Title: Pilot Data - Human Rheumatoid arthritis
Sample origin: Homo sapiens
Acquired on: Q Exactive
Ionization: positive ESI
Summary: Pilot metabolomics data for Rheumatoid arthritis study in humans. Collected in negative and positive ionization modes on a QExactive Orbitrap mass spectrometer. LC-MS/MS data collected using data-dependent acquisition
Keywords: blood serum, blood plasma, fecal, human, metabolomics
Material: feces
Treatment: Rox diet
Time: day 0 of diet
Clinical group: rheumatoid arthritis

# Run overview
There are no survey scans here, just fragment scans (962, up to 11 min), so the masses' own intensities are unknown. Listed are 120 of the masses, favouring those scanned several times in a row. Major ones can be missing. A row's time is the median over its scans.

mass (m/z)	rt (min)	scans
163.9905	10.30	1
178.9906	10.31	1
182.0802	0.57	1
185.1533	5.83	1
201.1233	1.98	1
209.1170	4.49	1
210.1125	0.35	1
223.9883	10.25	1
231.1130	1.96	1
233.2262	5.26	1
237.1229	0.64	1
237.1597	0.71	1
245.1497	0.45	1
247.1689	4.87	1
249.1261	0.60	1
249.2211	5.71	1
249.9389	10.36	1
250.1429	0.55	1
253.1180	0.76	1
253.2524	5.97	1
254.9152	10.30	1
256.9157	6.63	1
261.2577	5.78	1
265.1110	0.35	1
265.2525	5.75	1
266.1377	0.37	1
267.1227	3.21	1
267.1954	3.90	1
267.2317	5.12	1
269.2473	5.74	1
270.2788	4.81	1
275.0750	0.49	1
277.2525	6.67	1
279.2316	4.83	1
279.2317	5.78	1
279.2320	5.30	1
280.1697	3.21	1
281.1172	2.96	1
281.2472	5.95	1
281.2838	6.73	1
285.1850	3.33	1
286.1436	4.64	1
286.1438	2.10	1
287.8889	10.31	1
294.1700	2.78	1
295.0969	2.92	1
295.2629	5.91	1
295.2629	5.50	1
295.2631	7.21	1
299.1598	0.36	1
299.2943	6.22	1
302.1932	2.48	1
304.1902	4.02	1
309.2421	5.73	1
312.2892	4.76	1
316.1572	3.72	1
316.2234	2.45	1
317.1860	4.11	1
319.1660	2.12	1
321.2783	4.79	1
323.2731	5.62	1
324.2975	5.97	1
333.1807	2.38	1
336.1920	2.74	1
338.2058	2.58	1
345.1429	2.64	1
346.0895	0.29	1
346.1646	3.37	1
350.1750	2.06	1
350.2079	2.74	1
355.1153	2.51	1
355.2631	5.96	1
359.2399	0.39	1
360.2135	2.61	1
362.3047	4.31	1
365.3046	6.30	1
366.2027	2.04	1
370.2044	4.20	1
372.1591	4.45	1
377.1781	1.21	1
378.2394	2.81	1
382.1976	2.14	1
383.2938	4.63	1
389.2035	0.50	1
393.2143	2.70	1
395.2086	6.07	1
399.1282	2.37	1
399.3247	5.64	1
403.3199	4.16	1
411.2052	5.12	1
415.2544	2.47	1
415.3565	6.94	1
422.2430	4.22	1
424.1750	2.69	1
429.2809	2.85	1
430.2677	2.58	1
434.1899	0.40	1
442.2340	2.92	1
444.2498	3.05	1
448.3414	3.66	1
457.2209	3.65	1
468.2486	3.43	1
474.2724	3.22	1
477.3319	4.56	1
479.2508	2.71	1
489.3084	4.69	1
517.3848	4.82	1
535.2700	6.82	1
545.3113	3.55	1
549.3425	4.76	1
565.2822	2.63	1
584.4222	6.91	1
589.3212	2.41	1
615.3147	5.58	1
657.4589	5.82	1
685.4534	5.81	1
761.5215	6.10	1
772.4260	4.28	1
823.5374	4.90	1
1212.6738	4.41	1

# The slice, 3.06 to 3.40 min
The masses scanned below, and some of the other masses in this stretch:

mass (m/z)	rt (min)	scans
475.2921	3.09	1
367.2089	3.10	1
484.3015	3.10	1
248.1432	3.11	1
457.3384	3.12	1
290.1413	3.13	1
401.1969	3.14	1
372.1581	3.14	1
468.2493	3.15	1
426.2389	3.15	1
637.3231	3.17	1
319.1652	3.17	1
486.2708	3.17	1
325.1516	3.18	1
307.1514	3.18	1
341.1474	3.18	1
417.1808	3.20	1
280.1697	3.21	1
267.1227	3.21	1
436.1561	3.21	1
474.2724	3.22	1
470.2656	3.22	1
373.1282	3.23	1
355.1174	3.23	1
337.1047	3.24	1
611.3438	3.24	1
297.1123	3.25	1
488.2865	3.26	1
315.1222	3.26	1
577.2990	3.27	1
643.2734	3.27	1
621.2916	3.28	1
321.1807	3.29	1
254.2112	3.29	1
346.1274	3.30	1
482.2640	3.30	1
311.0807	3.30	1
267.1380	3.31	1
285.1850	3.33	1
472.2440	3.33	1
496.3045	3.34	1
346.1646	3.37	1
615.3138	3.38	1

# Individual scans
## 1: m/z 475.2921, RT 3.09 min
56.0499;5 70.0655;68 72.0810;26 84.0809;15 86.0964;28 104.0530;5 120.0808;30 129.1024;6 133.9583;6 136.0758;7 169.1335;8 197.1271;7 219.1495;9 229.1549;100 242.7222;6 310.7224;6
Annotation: C25H39N4O5+; most likely C25H38N4O5 as [M+H]+. No structure assigned. Confidence 0.96.
Peaks:
  56.0499 C3H6N+
  70.0655 C4H8N+
  72.0810 C4H10N+
  84.0809 C5H10N+
  86.0964 C5H12N+
  120.0808 C8H10N+
  129.1024 C6H13N2O+
  136.0758 C8H10NO+
  169.1335 C9H17N2O+
  219.1495 C13H19N2O+
  229.1549 C11H21N2O3+
Candidates for C25H38N4O5 [M+H]+, with the chance of each:
  8% CCC(C)C(NC(=O)C1CCCN1C(=O)C(Cc1ccccc1)NC(=O)C(N)C(C)C)C(=O)O (in silico)
  7% CC(C)CC(NC(=O)C1CCCN1C(=O)C(Cc1ccccc1)NC(=O)C(N)C(C)C)C(=O)O (in silico)
  85% none of these

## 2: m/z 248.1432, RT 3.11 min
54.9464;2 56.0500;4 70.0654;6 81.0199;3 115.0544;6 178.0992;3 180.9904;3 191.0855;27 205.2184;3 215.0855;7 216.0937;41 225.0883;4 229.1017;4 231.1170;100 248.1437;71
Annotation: Composition C18H18N+; not identified further. Confidence 0.99.
Peaks:
  56.0500 C3H6N+
  70.0654 C4H8N+
  115.0544 C9H7+
  191.0855 C15H11+ loss of C3H7N
  216.0937 C17H12+•
  231.1170 C18H15+ loss of NH3
  248.1437 precursor

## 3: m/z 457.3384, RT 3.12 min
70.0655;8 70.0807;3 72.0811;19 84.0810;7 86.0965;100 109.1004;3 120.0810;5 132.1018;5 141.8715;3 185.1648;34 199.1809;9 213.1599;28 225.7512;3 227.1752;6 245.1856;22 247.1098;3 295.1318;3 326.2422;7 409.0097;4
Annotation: C23H45N4O5+; most likely C23H44N4O5 as [M+H]+. No structure assigned. Confidence 0.98.
Peaks:
  70.0655 C4H8N+
  72.0811 C4H10N+
  84.0810 C5H10N+
  86.0965 C5H12N+
  120.0810 C8H10N+
  132.1018 C6H14NO2+
  185.1648 C10H21N2O+
  199.1809 C11H23N2O+
  213.1599 C11H21N2O2+
  227.1752 C12H23N2O2+
  245.1856 C12H25N2O3+

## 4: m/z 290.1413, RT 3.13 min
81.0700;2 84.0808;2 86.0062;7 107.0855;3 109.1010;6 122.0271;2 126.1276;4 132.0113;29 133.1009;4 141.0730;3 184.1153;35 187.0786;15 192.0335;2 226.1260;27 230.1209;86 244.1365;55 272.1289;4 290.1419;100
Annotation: C13H24NO4S+; most likely C13H23NO4S as [M+H]+. No structure assigned. Confidence 0.71. Likely class: Carboxylic acids and derivatives.
Peaks:
  86.0062 C3H4NS+
  109.1010 C8H13+
  126.1276 C8H16N+
  132.0113 C4H6NO2S+
  133.1009 C10H13+
  141.0730 C8H13S+
  184.1153 C10H18NS+
  187.0786 C9H15O2S+
  226.1260 C12H20NOS+ loss of CH2O2 + H2O
  230.1209 C11H20NO2S+ loss of C2H4O2
  244.1365 C12H22NO2S+ loss of CH2O2
  290.1419 precursor

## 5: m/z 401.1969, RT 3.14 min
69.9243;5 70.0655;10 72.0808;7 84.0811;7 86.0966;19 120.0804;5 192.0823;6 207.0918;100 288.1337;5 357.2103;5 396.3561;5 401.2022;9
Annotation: Low-mass fragments fit 120.0804 C8H10N+, 86.0966 C5H12N+, 84.0811 C5H10N+, 72.0808 C4H10N+, 70.0655 C4H8N+. Commonly read as 86.0966 (leucine or isoleucine immonium), though other structures fit.

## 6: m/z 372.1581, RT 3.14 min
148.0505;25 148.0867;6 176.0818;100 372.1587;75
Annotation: [M+H]+ of C19H22ClN5O: Trazodone, O=c1n(CCCN2CCN(c3cccc(Cl)c3)CC2)nc2ccccn12. Confidence 1.00.
Peaks:
  148.0505 C7H6N3O+ (piece *Cn1nc2ccccn2c1=O)
  148.0867 C8H10N3+
  176.0818 C9H10N3O+ (piece *CCCn1nc2ccccn2c1=O)
  372.1587 precursor
Candidates for C19H22ClN5O [M+H]+, with the chance of each:
  100% Trazodone, O=c1n(CCCN2CCN(c3cccc(Cl)c3)CC2)nc2ccccn12
  0% none of these

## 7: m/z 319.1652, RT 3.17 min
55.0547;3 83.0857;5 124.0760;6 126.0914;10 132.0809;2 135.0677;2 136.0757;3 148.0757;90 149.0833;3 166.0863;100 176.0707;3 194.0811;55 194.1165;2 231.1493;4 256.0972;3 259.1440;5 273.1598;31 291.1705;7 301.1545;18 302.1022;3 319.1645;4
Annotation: C17H23N2O4+; most likely C17H22N2O4 as [M+H]+. No structure assigned. Confidence 0.95.
Peaks:
  83.0857 C6H11+
  124.0760 C7H10NO+
  126.0914 C7H12NO+
  148.0757 C9H10NO+
  166.0863 C9H12NO2+
  194.0811 C10H12NO3+
  231.1493 C14H19N2O+ loss of C3H4O3
  259.1440 C15H19N2O2+ loss of C2H4O2
  273.1598 C16H21N2O2+ loss of CH2O2
  291.1705 C16H23N2O3+ loss of CO
  301.1545 C17H21N2O3+ loss of H2O
  319.1645 precursor

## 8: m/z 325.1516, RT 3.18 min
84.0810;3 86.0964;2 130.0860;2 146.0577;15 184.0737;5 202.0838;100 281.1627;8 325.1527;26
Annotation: C17H22N2NaO3+; most likely C17H22N2O3 as [M+Na]+. No structure assigned. Confidence 0.72.
Peaks:
  146.0577 C7H9NNaO+
  202.0838 C10H13NNaO2+
  281.1627 C16H22N2NaO+ loss of CO2
  325.1527 precursor

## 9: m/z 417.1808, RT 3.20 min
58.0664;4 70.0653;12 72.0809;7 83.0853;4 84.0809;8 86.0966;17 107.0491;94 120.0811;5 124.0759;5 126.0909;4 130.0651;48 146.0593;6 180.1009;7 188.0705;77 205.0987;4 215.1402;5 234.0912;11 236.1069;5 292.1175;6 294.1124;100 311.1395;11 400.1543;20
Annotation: C25H25N2O4+; most likely C25H24N2O4 as [M+H]+. No structure assigned. Confidence 0.94.
Peaks:
  70.0653 C4H8N+
  72.0809 C4H10N+
  84.0809 C5H10N+
  86.0966 C5H12N+
  107.0491 C7H7O+
  120.0811 C8H10N+
  124.0759 C7H10NO+
  126.0909 C7H12NO+
  130.0651 C9H8N+
  146.0593 C9H8NO+
  180.1009 C10H14NO2+
  188.0705 C11H10NO2+
  234.0912 C16H12NO+
  236.1069 C16H14NO+
  294.1124 C18H16NO3+
  311.1395 C18H19N2O3+
  400.1543 C25H22NO4+ loss of NH3

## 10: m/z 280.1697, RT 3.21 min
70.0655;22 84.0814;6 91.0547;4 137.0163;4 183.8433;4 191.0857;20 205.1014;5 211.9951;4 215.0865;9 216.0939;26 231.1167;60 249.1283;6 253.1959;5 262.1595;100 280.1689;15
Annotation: Likely E-10-Hydroxynortriptyline, CNCCC=C1c2ccccc2CC(O)c2ccccc21 (C19H21NO, [M+H]+). Confidence 0.75.
Peaks:
  70.0655 C4H8N+
  84.0814 C5H10N+
  91.0547 C7H7+ benzyl/tropylium
  191.0857 C15H11+ loss of C4H11NO
  205.1014 C16H13+ loss of C3H9NO
  216.0939 C17H12+•
  231.1167 C18H15+
  249.1283 C18H17O+ loss of CH5N
  262.1595 C19H20N+ loss of H2O
  280.1689 precursor
Candidates for C19H21NO [M+H]+, with the chance of each:
  75% E-10-Hydroxynortriptyline, CNCCC=C1c2ccccc2CC(O)c2ccccc21
  25% none of these

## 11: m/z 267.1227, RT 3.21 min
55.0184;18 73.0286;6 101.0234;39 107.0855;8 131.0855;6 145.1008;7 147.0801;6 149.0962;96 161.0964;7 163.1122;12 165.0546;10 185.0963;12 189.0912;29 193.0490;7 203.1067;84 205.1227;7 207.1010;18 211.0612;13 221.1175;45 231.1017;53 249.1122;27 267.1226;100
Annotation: Tentative composition C14H19O5+. Confidence 0.79.
Peaks:
  55.0184 C3H3O+
  73.0286 C3H5O2+
  101.0234 C4H5O3+
  107.0855 C8H11+
  131.0855 C10H11+
  145.1008 C11H13+
  147.0801 C10H11O+
  149.0962 C10H13O+
  161.0964 C11H13O+
  163.1122 C11H15O+
  165.0546 C9H9O3+
  185.0963 C13H13O+
  189.0912 C12H13O2+ loss of C2H6O3
  193.0490 C10H9O4+ loss of C4H10O
  203.1067 C13H15O2+ loss of CH2O2 + H2O
  205.1227 C13H17O2+ loss of CH2O3
  207.1010 C12H15O3+ loss of C2H4O2
  221.1175 C13H17O3+ loss of CH2O2
  231.1017 C14H15O3+ loss of 2 H2O
  249.1122 C14H17O4+ loss of H2O
  267.1226 precursor

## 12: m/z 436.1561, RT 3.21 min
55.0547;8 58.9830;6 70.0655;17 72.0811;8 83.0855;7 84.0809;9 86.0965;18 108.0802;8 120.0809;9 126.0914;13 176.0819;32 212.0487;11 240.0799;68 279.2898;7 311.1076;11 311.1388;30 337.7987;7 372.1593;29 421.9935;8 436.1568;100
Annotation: Low-mass fragments fit 126.0914 C7H12NO+, 120.0809 C8H10N+, 86.0965 C5H12N+, 84.0809 C5H10N+, 83.0855 C6H11+, 72.0811 C4H10N+, 70.0655 C4H8N+, 55.0547 C4H7+. Commonly read as 86.0965 (leucine or isoleucine immonium), 70.0655 (proline immonium), though other structures fit.

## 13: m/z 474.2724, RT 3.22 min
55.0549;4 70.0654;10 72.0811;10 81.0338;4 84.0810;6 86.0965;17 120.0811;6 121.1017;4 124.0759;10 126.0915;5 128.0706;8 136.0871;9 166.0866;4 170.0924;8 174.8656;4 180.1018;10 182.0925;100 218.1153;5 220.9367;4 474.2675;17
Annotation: Low-mass fragments fit 170.0924 C7H12N3O2+, 136.0871 C7H10N3+, 128.0706 C6H10NO2+, 124.0759 C7H10NO+, 120.0811 C8H10N+, 86.0965 C5H12N+, 84.0810 C5H10N+, 72.0811 C4H10N+, 70.0654 C4H8N+. Commonly read as 86.0965 (leucine or isoleucine immonium), though other structures fit. Candidate ion formulas, none certain: C27H37N3NaO3+, score 0.11.

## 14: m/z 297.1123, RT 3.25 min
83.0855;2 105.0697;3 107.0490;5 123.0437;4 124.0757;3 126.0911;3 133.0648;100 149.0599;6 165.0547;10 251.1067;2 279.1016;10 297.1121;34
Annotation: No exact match. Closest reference: Enterolactone, O=C1OCC(Cc2cccc(O)c2)C1Cc1cccc(O)c1 ([M+H-H2O]+ 281.1172), shifted by +15.9949 (+O). (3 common, 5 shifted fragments) Ion formula C18H17O4+. Most simply an extra oxygen (hydroxylated or oxidized form), position undetermined. The formula is firmer than the structure.
Peaks:
  105.0697 C8H9+
  107.0490 C7H7O+
  123.0437 C7H7O2+
  133.0648 C9H9O+
  149.0599 C9H9O2+
  165.0547 C9H9O3+
  251.1067 C17H15O2+ loss of CH2O2
  279.1016 C18H15O3+ loss of H2O
  297.1121 precursor

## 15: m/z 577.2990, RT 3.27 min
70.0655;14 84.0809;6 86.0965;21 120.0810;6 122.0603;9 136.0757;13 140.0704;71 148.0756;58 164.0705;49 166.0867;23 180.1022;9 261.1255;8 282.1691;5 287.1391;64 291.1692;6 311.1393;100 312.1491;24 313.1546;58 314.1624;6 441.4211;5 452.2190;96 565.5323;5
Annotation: Low-mass fragments fit 166.0867 C9H12NO2+, 140.0704 C7H10NO2+, 136.0757 C8H10NO+, 122.0603 C7H8NO+, 120.0810 C8H10N+, 86.0965 C5H12N+, 84.0809 C5H10N+, 70.0655 C4H8N+. Commonly read as 86.0965 (leucine or isoleucine immonium), though other structures fit.

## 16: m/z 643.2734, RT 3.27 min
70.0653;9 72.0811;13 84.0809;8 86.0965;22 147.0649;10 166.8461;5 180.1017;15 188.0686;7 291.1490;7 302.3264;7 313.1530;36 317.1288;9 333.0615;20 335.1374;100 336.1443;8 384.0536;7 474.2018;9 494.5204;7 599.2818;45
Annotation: C33H40N4NaO8+; most likely C33H40N4O8 as [M+Na]+. No structure assigned. Confidence 0.74.
Peaks:
  70.0653 C4H8N+
  72.0811 C4H10N+
  84.0809 C5H10N+
  86.0965 C5H12N+
  180.1017 C10H14NO2+
  188.0686 C9H11NNaO2+
  291.1490 C19H19N2O+
  313.1530 C16H22N2NaO3+
  317.1288 C20H17N2O2+
  335.1374 C18H20N2NaO3+
  336.1443 C17H22NO6+
  474.2018 C27H28N3O5+

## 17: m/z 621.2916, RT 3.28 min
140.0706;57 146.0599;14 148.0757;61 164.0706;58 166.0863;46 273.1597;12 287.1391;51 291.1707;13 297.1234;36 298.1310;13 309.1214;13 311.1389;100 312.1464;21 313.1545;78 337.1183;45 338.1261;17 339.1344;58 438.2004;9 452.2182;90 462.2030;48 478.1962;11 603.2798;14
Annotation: Elutes with scan 16, and together they fit one molecule, C33H40N4O8, as [M+Na]+ there and [M+H]+ here. That would make the ion C33H41N4O8+.
Peaks:
  140.0706 C7H10NO2+
  146.0599 C9H8NO+
  148.0757 C9H10NO+
  164.0706 C9H10NO2+
  166.0863 C9H12NO2+
  273.1597 C16H21N2O2+
  287.1391 C16H19N2O3+
  291.1707 C16H23N2O3+
  297.1234 C17H17N2O3+
  298.1310 C17H18N2O3+•
  309.1214 C15H19NO6+•
  311.1389 C18H19N2O3+
  312.1464 C18H20N2O3+•
  313.1545 C18H21N2O3+
  337.1183 C19H17N2O4+
  338.1261 C19H18N2O4+•
  339.1344 C19H19N2O4+
  452.2182 C25H30N3O5+
  462.2030 C26H28N3O5+
  478.1962 C26H28N3O6+
  603.2798 C33H39N4O7+ loss of H2O

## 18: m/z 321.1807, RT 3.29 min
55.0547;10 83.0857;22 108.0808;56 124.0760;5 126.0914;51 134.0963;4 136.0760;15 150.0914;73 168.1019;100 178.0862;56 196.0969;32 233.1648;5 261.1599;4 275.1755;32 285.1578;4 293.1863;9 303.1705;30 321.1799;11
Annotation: C17H25N2O4+; most likely C17H24N2O4 as [M+H]+. No structure assigned. Confidence 0.92.
Peaks:
  55.0547 C4H7+
  83.0857 C6H11+
  108.0808 C7H10N+
  124.0760 C7H10NO+
  126.0914 C7H12NO+
  134.0963 C9H12N+
  136.0760 C8H10NO+
  150.0914 C9H12NO+
  168.1019 C9H14NO2+
  178.0862 C10H12NO2+
  196.0969 C10H14NO3+
  233.1648 C14H21N2O+ loss of C3H4O3
  261.1599 C15H21N2O2+ loss of C2H4O2
  275.1755 C16H23N2O2+ loss of CH2O2
  293.1863 C16H25N2O3+ loss of CO
  303.1705 C17H23N2O3+ loss of H2O
  321.1799 precursor

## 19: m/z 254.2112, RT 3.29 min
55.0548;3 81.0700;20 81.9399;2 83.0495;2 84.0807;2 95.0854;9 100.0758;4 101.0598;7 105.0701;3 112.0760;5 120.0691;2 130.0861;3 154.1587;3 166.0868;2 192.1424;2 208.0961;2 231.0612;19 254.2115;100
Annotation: Composition C15H28NO2+; not identified further. Confidence 1.00.
Peaks:
  55.0548 C4H7+
  81.0700 C6H9+
  83.0495 C5H7O+
  84.0807 C5H10N+
  95.0854 C7H11+
  100.0758 C5H10NO+
  101.0598 C5H9O2+
  105.0701 C8H9+
  112.0760 C6H10NO+
  130.0861 C6H12NO2+
  154.1587 C10H20N+
  254.2115 precursor

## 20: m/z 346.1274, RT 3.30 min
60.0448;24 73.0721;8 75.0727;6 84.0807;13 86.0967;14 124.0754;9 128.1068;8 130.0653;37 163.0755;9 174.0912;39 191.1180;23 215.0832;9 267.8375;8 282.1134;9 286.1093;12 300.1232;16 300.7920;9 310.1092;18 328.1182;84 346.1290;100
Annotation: Precursor loses H2O to 328.1182, CH2O2 to 300.1232. Candidate ion formulas, none certain: C18H20NO6+, score 0.84. Top candidate: [M+H]+ of C18H19NO6. Under C18H20NO6+: assigned ions: 328.1182 C18H18NO5+, 300.1232 C17H18NO4+, 282.1134 C17H16NO3+, 174.0912 C11H12NO+, 163.0755 C10H11O2+, 130.0653 C9H8N+, 128.1068 C7H14NO+, 124.0754 C7H10NO+, 86.0967 C5H12N+, 84.0807 C5H10N+, 60.0448 C2H6NO+.

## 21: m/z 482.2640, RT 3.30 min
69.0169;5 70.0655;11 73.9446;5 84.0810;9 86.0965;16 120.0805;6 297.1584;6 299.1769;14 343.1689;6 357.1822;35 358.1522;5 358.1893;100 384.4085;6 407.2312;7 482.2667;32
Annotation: Low-mass fragments fit 120.0805 C8H10N+, 86.0965 C5H12N+, 84.0810 C5H10N+, 70.0655 C4H8N+. Commonly read as 86.0965 (leucine or isoleucine immonium), though other structures fit. Candidate ion formulas, none certain: C23H42NNaO6P+, score 0.10.

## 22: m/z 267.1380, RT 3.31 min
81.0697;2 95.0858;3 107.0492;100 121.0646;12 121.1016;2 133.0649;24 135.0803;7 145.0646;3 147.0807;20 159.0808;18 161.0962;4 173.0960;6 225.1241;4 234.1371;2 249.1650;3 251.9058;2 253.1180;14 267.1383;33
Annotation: Composition C18H19O2+; not identified further. Confidence 1.00.
Peaks:
  107.0492 C7H7O+
  121.0646 C8H9O+
  133.0649 C9H9O+
  135.0803 C9H11O+
  147.0807 C10H11O+
  159.0808 C11H11O+
  173.0960 C12H13O+ loss of C6H6O
  267.1383 precursor

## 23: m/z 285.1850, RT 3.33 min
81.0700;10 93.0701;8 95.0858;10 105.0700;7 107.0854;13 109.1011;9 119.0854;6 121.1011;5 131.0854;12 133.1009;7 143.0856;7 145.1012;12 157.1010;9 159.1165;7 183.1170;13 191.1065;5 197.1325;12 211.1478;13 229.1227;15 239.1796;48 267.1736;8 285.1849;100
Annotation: Composition C19H25O2+; not identified further. Confidence 1.00.
Peaks:
  81.0700 C6H9+
  93.0701 C7H9+
  95.0858 C7H11+
  105.0700 C8H9+
  107.0854 C8H11+
  109.1011 C8H13+
  119.0854 C9H11+
  121.1011 C9H13+
  131.0854 C10H11+
  133.1009 C10H13+
  143.0856 C11H11+
  145.1012 C11H13+
  157.1010 C12H13+
  159.1165 C12H15+
  183.1170 C14H15+
  191.1065 C12H15O2+ loss of C7H10
  197.1325 C15H17+ loss of C4H8O2
  211.1478 C16H19+ loss of C3H6O2
  229.1227 C15H17O2+ loss of C4H8
  239.1796 C18H23+ loss of CH2O2
  267.1736 C19H23O+ loss of H2O
  285.1849 precursor

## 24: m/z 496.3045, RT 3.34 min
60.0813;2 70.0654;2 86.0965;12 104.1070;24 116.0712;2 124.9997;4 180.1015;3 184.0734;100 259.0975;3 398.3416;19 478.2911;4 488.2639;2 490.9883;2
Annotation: [M+H]+ of PC 15:0, C23H46NO8P. Confidence 0.92.
Peaks:
  86.0965 C5H12N+
  104.1070 C5H14NO+
  124.9997 C2H6O4P+
  184.0734 C5H15NO4P+

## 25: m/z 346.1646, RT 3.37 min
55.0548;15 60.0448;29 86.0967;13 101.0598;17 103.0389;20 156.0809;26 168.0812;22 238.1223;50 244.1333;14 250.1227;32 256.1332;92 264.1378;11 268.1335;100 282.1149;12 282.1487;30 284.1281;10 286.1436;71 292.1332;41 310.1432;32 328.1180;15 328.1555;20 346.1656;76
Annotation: C19H24NO5+; most likely C19H23NO5 as [M+H]+. No structure assigned. Confidence 0.71.
Peaks:
  55.0548 C4H7+
  60.0448 C2H6NO+
  86.0967 C5H12N+
  101.0598 C5H9O2+
  103.0389 C4H7O3+
  156.0809 C11H10N+
  168.0812 C12H10N+
  238.1223 C16H16NO+
  244.1333 C15H18NO2+
  250.1227 C17H16NO+
  256.1332 C16H18NO2+ loss of C3H6O3
  264.1378 C18H18NO+
  268.1335 C17H18NO2+ loss of C2H6O3
  282.1487 C18H20NO2+ loss of CH2O2 + H2O
  284.1281 C17H18NO3+ loss of C2H6O2
  286.1436 C17H20NO3+ loss of C2H4O2
  292.1332 C19H18NO2+ loss of 3 H2O
  310.1432 C19H20NO3+ loss of 2 H2O
  328.1555 C19H22NO4+ loss of H2O
  346.1656 precursor

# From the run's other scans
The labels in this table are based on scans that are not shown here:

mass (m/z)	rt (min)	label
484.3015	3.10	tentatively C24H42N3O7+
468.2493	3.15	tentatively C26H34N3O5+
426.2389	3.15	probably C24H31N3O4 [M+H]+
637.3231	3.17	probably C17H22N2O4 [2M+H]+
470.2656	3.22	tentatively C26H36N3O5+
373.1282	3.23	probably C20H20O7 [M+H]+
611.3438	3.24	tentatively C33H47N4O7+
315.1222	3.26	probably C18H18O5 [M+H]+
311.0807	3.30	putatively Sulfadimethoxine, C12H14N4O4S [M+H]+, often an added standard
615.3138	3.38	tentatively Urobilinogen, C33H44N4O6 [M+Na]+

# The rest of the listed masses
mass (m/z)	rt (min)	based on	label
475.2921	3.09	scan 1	probably C25H38N4O5 [M+H]+
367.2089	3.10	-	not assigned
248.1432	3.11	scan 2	C18H18N+
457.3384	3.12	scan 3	probably C23H44N4O5 [M+H]+
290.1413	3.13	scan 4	probably C13H23NO4S [M+H]+
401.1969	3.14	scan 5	not assigned
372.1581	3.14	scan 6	Trazodone, C19H22ClN5O [M+H]+
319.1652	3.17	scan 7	probably C17H22N2O4 [M+H]+
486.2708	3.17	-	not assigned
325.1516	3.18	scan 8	probably C17H22N2O3 [M+Na]+
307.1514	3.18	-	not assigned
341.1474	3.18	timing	probably [M+Na]+ of the molecule that gives 319.1652 (C17H22N2O4)
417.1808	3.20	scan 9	probably C25H24N2O4 [M+H]+
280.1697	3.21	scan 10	likely E-10-Hydroxynortriptyline, C19H21NO [M+H]+
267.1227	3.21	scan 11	tentatively C14H19O5+
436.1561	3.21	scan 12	not assigned
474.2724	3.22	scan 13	not assigned
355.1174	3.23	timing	probably [M+H-H2O]+ of the molecule that gives 373.1282 (C20H20O7)
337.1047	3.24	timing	probably [M+Na]+ of the molecule that gives 315.1222 (C18H18O5)
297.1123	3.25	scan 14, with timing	probably [M+H-H2O]+ of the molecule that gives 315.1222 (C18H18O5)
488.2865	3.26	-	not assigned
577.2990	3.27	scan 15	not assigned
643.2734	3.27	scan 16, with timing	probably [M+Na]+ of the molecule that gives 621.2916 (C33H40N4O8)
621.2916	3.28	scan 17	probably C33H40N4O8 [M+H]+
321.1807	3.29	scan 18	probably C17H24N2O4 [M+H]+
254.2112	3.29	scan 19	C15H28NO2+
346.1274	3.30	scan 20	not assigned
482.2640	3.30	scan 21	not assigned
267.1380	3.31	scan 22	C18H19O2+
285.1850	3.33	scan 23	C19H25O2+
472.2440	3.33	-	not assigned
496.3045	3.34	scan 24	PC 15:0, C23H46NO8P [M+H]+
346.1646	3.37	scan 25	probably C19H23NO5 [M+H]+

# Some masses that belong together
- At 3.17 min, 2 masses probably come from one molecule, C17H22N2O4: 319.1652 [M+H]+ and 341.1474 [M+Na]+.
- At 3.23 min, 2 masses probably come from one molecule, C20H20O7: 373.1282 [M+H]+ and 355.1174 [M+H-H2O]+.
- At 3.26 min, 3 masses probably come from one molecule, C18H18O5: 315.1222 [M+H]+, 337.1047 [M+Na]+ and 297.1123 [M+H-H2O]+.
- At 3.28 min, 2 masses probably come from one molecule, C33H40N4O8: 621.2916 [M+H]+ and 643.2734 [M+Na]+.